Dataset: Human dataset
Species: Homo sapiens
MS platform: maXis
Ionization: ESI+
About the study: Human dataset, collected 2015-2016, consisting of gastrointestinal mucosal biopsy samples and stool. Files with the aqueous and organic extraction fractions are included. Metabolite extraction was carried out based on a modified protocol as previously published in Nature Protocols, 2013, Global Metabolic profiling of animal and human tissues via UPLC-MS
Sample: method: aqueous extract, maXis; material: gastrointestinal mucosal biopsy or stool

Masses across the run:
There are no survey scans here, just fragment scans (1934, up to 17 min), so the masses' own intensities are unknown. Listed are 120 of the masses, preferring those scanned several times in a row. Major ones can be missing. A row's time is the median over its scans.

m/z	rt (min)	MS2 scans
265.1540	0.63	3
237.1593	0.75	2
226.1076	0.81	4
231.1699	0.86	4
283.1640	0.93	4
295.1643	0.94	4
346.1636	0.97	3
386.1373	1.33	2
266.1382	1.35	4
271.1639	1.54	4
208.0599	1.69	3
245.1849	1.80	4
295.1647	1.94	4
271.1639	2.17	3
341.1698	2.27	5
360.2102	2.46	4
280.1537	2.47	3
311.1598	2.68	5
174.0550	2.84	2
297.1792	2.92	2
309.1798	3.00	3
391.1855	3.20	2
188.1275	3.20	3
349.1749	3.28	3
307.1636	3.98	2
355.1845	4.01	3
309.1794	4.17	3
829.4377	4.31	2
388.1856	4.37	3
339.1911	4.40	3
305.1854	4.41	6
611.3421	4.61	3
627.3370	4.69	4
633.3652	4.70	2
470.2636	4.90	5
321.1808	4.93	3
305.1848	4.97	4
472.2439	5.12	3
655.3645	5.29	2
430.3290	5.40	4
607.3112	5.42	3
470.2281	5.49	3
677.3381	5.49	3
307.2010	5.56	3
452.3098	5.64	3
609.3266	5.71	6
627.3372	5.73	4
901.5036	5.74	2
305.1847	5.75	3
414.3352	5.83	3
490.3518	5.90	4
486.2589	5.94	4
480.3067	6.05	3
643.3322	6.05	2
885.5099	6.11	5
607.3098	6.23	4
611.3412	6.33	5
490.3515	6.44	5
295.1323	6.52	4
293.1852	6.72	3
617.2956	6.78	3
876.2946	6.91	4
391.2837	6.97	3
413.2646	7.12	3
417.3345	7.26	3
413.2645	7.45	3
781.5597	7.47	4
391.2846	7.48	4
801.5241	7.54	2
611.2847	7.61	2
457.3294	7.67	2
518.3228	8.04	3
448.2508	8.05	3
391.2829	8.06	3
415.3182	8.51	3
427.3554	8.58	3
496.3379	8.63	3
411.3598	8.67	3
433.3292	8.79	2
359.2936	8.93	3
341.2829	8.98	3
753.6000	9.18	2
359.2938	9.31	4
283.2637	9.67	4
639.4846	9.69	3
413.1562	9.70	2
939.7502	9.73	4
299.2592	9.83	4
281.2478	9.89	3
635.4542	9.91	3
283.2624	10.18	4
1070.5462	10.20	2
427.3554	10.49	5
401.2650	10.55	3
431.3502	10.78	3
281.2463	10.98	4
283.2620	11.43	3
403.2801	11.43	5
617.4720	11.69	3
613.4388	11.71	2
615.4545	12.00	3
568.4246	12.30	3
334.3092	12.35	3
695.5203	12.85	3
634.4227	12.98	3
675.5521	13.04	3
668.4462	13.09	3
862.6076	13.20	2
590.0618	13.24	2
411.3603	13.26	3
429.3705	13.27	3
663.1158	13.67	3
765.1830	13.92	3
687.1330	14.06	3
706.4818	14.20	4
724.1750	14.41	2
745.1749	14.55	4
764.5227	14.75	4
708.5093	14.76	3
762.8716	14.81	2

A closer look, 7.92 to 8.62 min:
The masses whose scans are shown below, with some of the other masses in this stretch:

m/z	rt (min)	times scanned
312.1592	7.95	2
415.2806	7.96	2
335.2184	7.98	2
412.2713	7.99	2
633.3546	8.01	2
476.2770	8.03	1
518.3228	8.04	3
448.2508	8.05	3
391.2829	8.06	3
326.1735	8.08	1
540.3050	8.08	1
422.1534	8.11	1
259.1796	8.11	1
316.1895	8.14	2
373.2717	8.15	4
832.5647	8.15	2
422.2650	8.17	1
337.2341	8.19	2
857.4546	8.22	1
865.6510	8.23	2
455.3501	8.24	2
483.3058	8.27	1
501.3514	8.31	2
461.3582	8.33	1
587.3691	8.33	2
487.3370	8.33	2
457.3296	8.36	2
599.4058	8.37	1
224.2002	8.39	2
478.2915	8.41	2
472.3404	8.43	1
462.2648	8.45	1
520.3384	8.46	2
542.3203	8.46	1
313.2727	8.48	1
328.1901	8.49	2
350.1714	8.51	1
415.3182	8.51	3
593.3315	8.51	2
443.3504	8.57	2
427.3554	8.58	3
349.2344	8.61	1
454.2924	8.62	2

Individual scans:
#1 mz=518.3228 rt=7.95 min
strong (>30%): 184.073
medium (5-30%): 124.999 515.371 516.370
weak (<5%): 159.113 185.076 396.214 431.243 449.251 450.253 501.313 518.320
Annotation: Composition C26H49NO7P+; not identified further. A better scan would help confirm this.

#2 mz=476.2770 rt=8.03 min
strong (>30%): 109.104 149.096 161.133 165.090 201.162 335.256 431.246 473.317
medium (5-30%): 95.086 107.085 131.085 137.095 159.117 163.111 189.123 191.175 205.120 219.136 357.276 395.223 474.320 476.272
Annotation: Lipid: LPE 18:3 (C23H42NO7P, [M+H]+).

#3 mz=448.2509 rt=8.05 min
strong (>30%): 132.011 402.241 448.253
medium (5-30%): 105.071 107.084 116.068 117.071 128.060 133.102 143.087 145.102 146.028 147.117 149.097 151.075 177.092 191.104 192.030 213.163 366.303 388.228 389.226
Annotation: Tentative composition C25H38NO4S+. A better scan would help confirm this.

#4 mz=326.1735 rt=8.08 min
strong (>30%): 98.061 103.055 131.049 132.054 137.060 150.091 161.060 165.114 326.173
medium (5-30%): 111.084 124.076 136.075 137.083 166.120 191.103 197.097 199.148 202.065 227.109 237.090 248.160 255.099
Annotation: Peaks explained: 237.090 C16H13O2+, 161.060 C10H9O2+, 150.091 C9H12NO+, 137.060 C8H9O2+, 131.049 C9H7O+, 103.055 C8H7+. C20H24NO3+; most likely C20H23NO3 as [M+H]+. No structure assigned. Likely class: Benzodioxoles.
Possible structures for C20H23NO3 [M+H]+ (probability): O=C(C=CC=CCCC=Cc1ccc2c(c1)OCO2)N1CCCC1 0.53 | something else 0.47

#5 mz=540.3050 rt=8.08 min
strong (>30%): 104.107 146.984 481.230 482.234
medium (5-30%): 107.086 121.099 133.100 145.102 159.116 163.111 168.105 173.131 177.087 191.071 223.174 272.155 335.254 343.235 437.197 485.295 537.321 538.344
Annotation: Tentatively the lipid LPC 18:3 (C26H48NO7P, [M+Na]+).

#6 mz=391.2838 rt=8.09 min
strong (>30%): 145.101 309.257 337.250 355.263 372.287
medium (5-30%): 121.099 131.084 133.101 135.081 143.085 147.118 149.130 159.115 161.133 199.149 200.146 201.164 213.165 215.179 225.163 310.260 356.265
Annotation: Losses from the precursor: 2 H2O to 355.263. Fragments: 355.263 C24H35O2+, 309.257 C23H33+, 215.179 C16H23+, 199.149 C15H19+, 161.133 C12H17+, 145.101 C11H13+. Likely 12-Ketolithocholic acid, CC(CCC(=O)O)C1CCC2C3CCC4CC(O)CCC4(C)C3CC(=O)C12C or a close isomer (C24H38O4, [M+H]+). Likely class: Steroids and steroid derivatives.
Possible structures for C24H38O4 [M+H]+ (probability): 12-Ketolithocholic acid, CC(CCC(=O)O)C1CCC2C3CCC4CC(O)CCC4(C)C3CC(=O)C12C 0.41 | 3beta-Hydroxy-11-oxo-5beta-cholan-24-oic Acid, CC(CCC(=O)O)C1CCC2C3CCC4CC(O)CCC4(C)C3C(=O)CC12C 0.04 | 7beta-Hydroxy-12-oxo-5beta-cholan-24-oic Acid, CC(CCC(=O)O)C1CCC2C3C(O)CC4CCCCC4(C)C3CC(=O)C12C 0.04 | 3a,7k-chenodeoxy-cholic-acid, CC(CCC(=O)O)C1CCC2C3C(=O)CC4CC(O)CCC4(C)C3CCC12C 0.03 | something else 0.48

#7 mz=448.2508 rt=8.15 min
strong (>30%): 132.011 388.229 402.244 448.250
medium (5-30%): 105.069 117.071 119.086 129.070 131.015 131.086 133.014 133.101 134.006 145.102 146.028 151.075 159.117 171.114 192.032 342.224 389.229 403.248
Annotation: Losses from the precursor: C2H4O2 to 388.229. Tentative composition C25H38NO4S+. A better scan would help confirm this.

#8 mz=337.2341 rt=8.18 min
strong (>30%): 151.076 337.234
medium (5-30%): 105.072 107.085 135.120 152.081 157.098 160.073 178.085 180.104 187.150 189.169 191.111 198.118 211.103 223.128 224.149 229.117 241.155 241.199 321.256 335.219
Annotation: Tentative composition C18H34NaO4+.

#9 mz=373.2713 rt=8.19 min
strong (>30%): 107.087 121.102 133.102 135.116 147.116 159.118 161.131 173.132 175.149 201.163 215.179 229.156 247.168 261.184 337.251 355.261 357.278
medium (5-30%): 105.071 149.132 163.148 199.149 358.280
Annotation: Losses from the precursor: H2O to 355.261, 2 H2O to 337.251. Assigned product ions: 175.149 C13H19+, 147.116 C11H15+. Composition C24H37O3+; not identified further. Likely class: Steroids and steroid derivatives.

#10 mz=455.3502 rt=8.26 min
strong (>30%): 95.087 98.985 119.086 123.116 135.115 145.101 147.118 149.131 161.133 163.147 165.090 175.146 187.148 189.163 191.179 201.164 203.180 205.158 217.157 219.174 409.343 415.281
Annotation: Composition C30H47O3+; not identified further.

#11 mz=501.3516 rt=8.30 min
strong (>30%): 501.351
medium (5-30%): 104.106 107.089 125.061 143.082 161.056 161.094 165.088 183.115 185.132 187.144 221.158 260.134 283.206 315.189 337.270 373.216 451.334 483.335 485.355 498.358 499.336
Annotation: Low-mass fragments fit 125.061 C7H9O2+, 104.106 C5H14NO+. Commonly read as 104.106 (choline), though other structures fit.

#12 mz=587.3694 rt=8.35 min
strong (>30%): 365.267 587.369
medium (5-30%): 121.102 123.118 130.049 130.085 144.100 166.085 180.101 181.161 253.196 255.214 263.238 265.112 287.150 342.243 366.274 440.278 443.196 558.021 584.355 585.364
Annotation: Low-mass fragments fit 130.049 C5H8NO3+, 121.102 C9H13+.

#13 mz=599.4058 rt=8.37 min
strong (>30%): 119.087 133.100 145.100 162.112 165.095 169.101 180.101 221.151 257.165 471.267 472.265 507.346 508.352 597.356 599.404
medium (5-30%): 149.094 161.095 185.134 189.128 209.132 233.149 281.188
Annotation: Low-mass fragments fit 169.101 C13H13+, 133.100 C10H13+.

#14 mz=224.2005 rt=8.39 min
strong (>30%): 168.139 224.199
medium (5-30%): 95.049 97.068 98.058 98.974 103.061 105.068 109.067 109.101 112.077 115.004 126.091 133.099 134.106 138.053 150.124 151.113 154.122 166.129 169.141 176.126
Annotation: Losses from the precursor: C4H8 to 168.139. Fragment formulas: 168.139 C10H18NO+, 109.101 C8H13+, 95.049 C6H7O+. Likely the lipid FA 10:2 amide of isobutylamine (C14H25NO, [M+H]+).

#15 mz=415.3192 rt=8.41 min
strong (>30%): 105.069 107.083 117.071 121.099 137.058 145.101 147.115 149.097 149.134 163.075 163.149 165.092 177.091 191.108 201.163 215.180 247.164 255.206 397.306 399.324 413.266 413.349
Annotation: Composition C27H43O3+; not identified further.

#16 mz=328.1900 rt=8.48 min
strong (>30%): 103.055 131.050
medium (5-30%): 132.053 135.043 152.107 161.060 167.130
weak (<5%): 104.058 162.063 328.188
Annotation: Composition C20H26NO3+; not identified further. Likely class: Benzodioxoles.

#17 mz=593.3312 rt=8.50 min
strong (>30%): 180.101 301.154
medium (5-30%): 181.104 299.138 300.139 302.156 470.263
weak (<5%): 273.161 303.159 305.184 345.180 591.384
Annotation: C33H45N4O6+; most likely C33H44N4O6 as [M+H]+. No structure assigned. Likely class: Tetrapyrroles and derivatives.
Possible structures for C33H44N4O6 [M+H]+ (probability): Urobilinogen, CCC1=C(C)C(Cc2[nH]c(Cc3[nH]c(CC4NC(=O)C(C)=C4CC)c(C)c3CCC(=O)O)c(CCC(=O)O)c2C)NC1=O 0.45 | something else 0.55

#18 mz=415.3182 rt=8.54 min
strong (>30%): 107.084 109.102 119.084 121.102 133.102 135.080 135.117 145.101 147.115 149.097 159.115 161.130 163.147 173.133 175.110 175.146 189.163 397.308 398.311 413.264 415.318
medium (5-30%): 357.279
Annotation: Losses from the precursor: H2O to 397.308. Low-mass fragments fit 163.147 C12H19+, 145.101 C11H13+, 135.117 C10H15+, 133.102 C10H13+, 121.102 C9H13+.

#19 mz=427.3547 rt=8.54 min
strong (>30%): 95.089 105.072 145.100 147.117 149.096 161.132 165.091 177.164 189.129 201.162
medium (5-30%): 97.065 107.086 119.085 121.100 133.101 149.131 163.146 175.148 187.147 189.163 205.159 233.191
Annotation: Composition C29H47O2+; not identified further.

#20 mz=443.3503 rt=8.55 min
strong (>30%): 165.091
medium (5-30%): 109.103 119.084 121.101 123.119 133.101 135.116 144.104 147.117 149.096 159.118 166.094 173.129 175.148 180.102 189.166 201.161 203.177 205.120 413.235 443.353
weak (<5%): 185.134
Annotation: Fragments: 175.148 C13H19+, 165.091 C10H13O2+, 149.096 C10H13O+, 147.117 C11H15+, 133.101 C10H13+, 121.101 C9H13+. Composition C29H47O3+; not identified further.
Possible structures for C29H48O4 [M+H-H2O]+ (probability): 13'-carboxy-alpha-tocopherol, Cc1c(C)c2c(c(C)c1O)CCC(C)(CCCC(C)CCCC(C)CCCC(C)C(=O)O)O2 0.12 | something else 0.88

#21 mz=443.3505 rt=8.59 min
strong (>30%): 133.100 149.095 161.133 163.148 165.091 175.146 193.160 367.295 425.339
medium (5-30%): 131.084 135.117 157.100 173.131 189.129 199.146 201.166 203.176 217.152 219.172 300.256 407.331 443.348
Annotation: Losses from the precursor: 2 H2O to 407.331. Assigned product ions: 425.339 C29H45O2+, 165.091 C10H13O2+, 163.148 C12H19+, 161.133 C12H17+, 135.117 C10H15+, 133.100 C10H13+. Composition C29H47O3+; not identified further.

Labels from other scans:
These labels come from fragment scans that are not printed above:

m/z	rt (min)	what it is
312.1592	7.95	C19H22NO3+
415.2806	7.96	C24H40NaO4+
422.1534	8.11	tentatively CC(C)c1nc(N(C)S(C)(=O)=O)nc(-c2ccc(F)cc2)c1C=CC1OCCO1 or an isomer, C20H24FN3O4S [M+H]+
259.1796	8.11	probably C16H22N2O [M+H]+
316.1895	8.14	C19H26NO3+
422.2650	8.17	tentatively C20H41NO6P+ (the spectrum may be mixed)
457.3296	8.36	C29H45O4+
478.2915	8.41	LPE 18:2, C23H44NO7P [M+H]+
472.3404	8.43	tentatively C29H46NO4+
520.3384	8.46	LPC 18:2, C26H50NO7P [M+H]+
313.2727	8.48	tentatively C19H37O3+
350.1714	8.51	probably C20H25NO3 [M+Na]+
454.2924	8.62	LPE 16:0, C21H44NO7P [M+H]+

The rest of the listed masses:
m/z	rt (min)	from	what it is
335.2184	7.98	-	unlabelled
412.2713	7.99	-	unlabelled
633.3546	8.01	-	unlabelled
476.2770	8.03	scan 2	LPE 18:3, C23H42NO7P [M+H]+
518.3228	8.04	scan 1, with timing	probably [M+H]+ of the molecule that gives 540.3050 (tentatively LPC 18:3)
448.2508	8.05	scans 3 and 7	tentatively C25H38NO4S+
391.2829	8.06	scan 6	likely 12-Ketolithocholic acid or an isomer, C24H38O4 [M+H]+
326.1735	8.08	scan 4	probably C20H23NO3 [M+H]+
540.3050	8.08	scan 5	tentatively LPC 18:3, C26H48NO7P [M+Na]+
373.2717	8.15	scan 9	C24H37O3+
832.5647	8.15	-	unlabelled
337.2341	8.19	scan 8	tentatively C18H34NaO4+
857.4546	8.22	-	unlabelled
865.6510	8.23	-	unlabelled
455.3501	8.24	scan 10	probably C30H47O3+
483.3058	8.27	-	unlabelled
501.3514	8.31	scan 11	unlabelled
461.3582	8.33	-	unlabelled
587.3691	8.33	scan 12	unlabelled
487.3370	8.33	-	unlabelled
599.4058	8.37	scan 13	unlabelled
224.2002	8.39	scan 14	likely FA 10:2 amide of isobutylamine, C14H25NO [M+H]+
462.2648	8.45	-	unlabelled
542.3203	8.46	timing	probably [M+Na]+ of the molecule that gives 520.3384 (LPC 18:2)
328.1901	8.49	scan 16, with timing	probably [M+H]+ of the molecule that gives 350.1714 (C20H25NO3)
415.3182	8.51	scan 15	probably C27H43O3+
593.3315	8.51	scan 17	probably C33H44N4O6 [M+H]+
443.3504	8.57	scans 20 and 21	C29H47O3+
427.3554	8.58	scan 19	C29H47O2+
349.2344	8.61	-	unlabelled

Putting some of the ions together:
- At 8.08 min, 2 masses probably come from one molecule, tentatively LPC 18:3 (C26H48NO7P): 540.3050 [M+Na]+ and 518.3228 [M+H]+.
- At 8.46 min, 2 masses probably come from one molecule, LPC 18:2 (C26H50NO7P): 520.3384 [M+H]+ and 542.3203 [M+Na]+.
- At 8.51 min, 2 masses probably come from one molecule, C20H25NO3: 350.1714 [M+Na]+ and 328.1901 [M+H]+.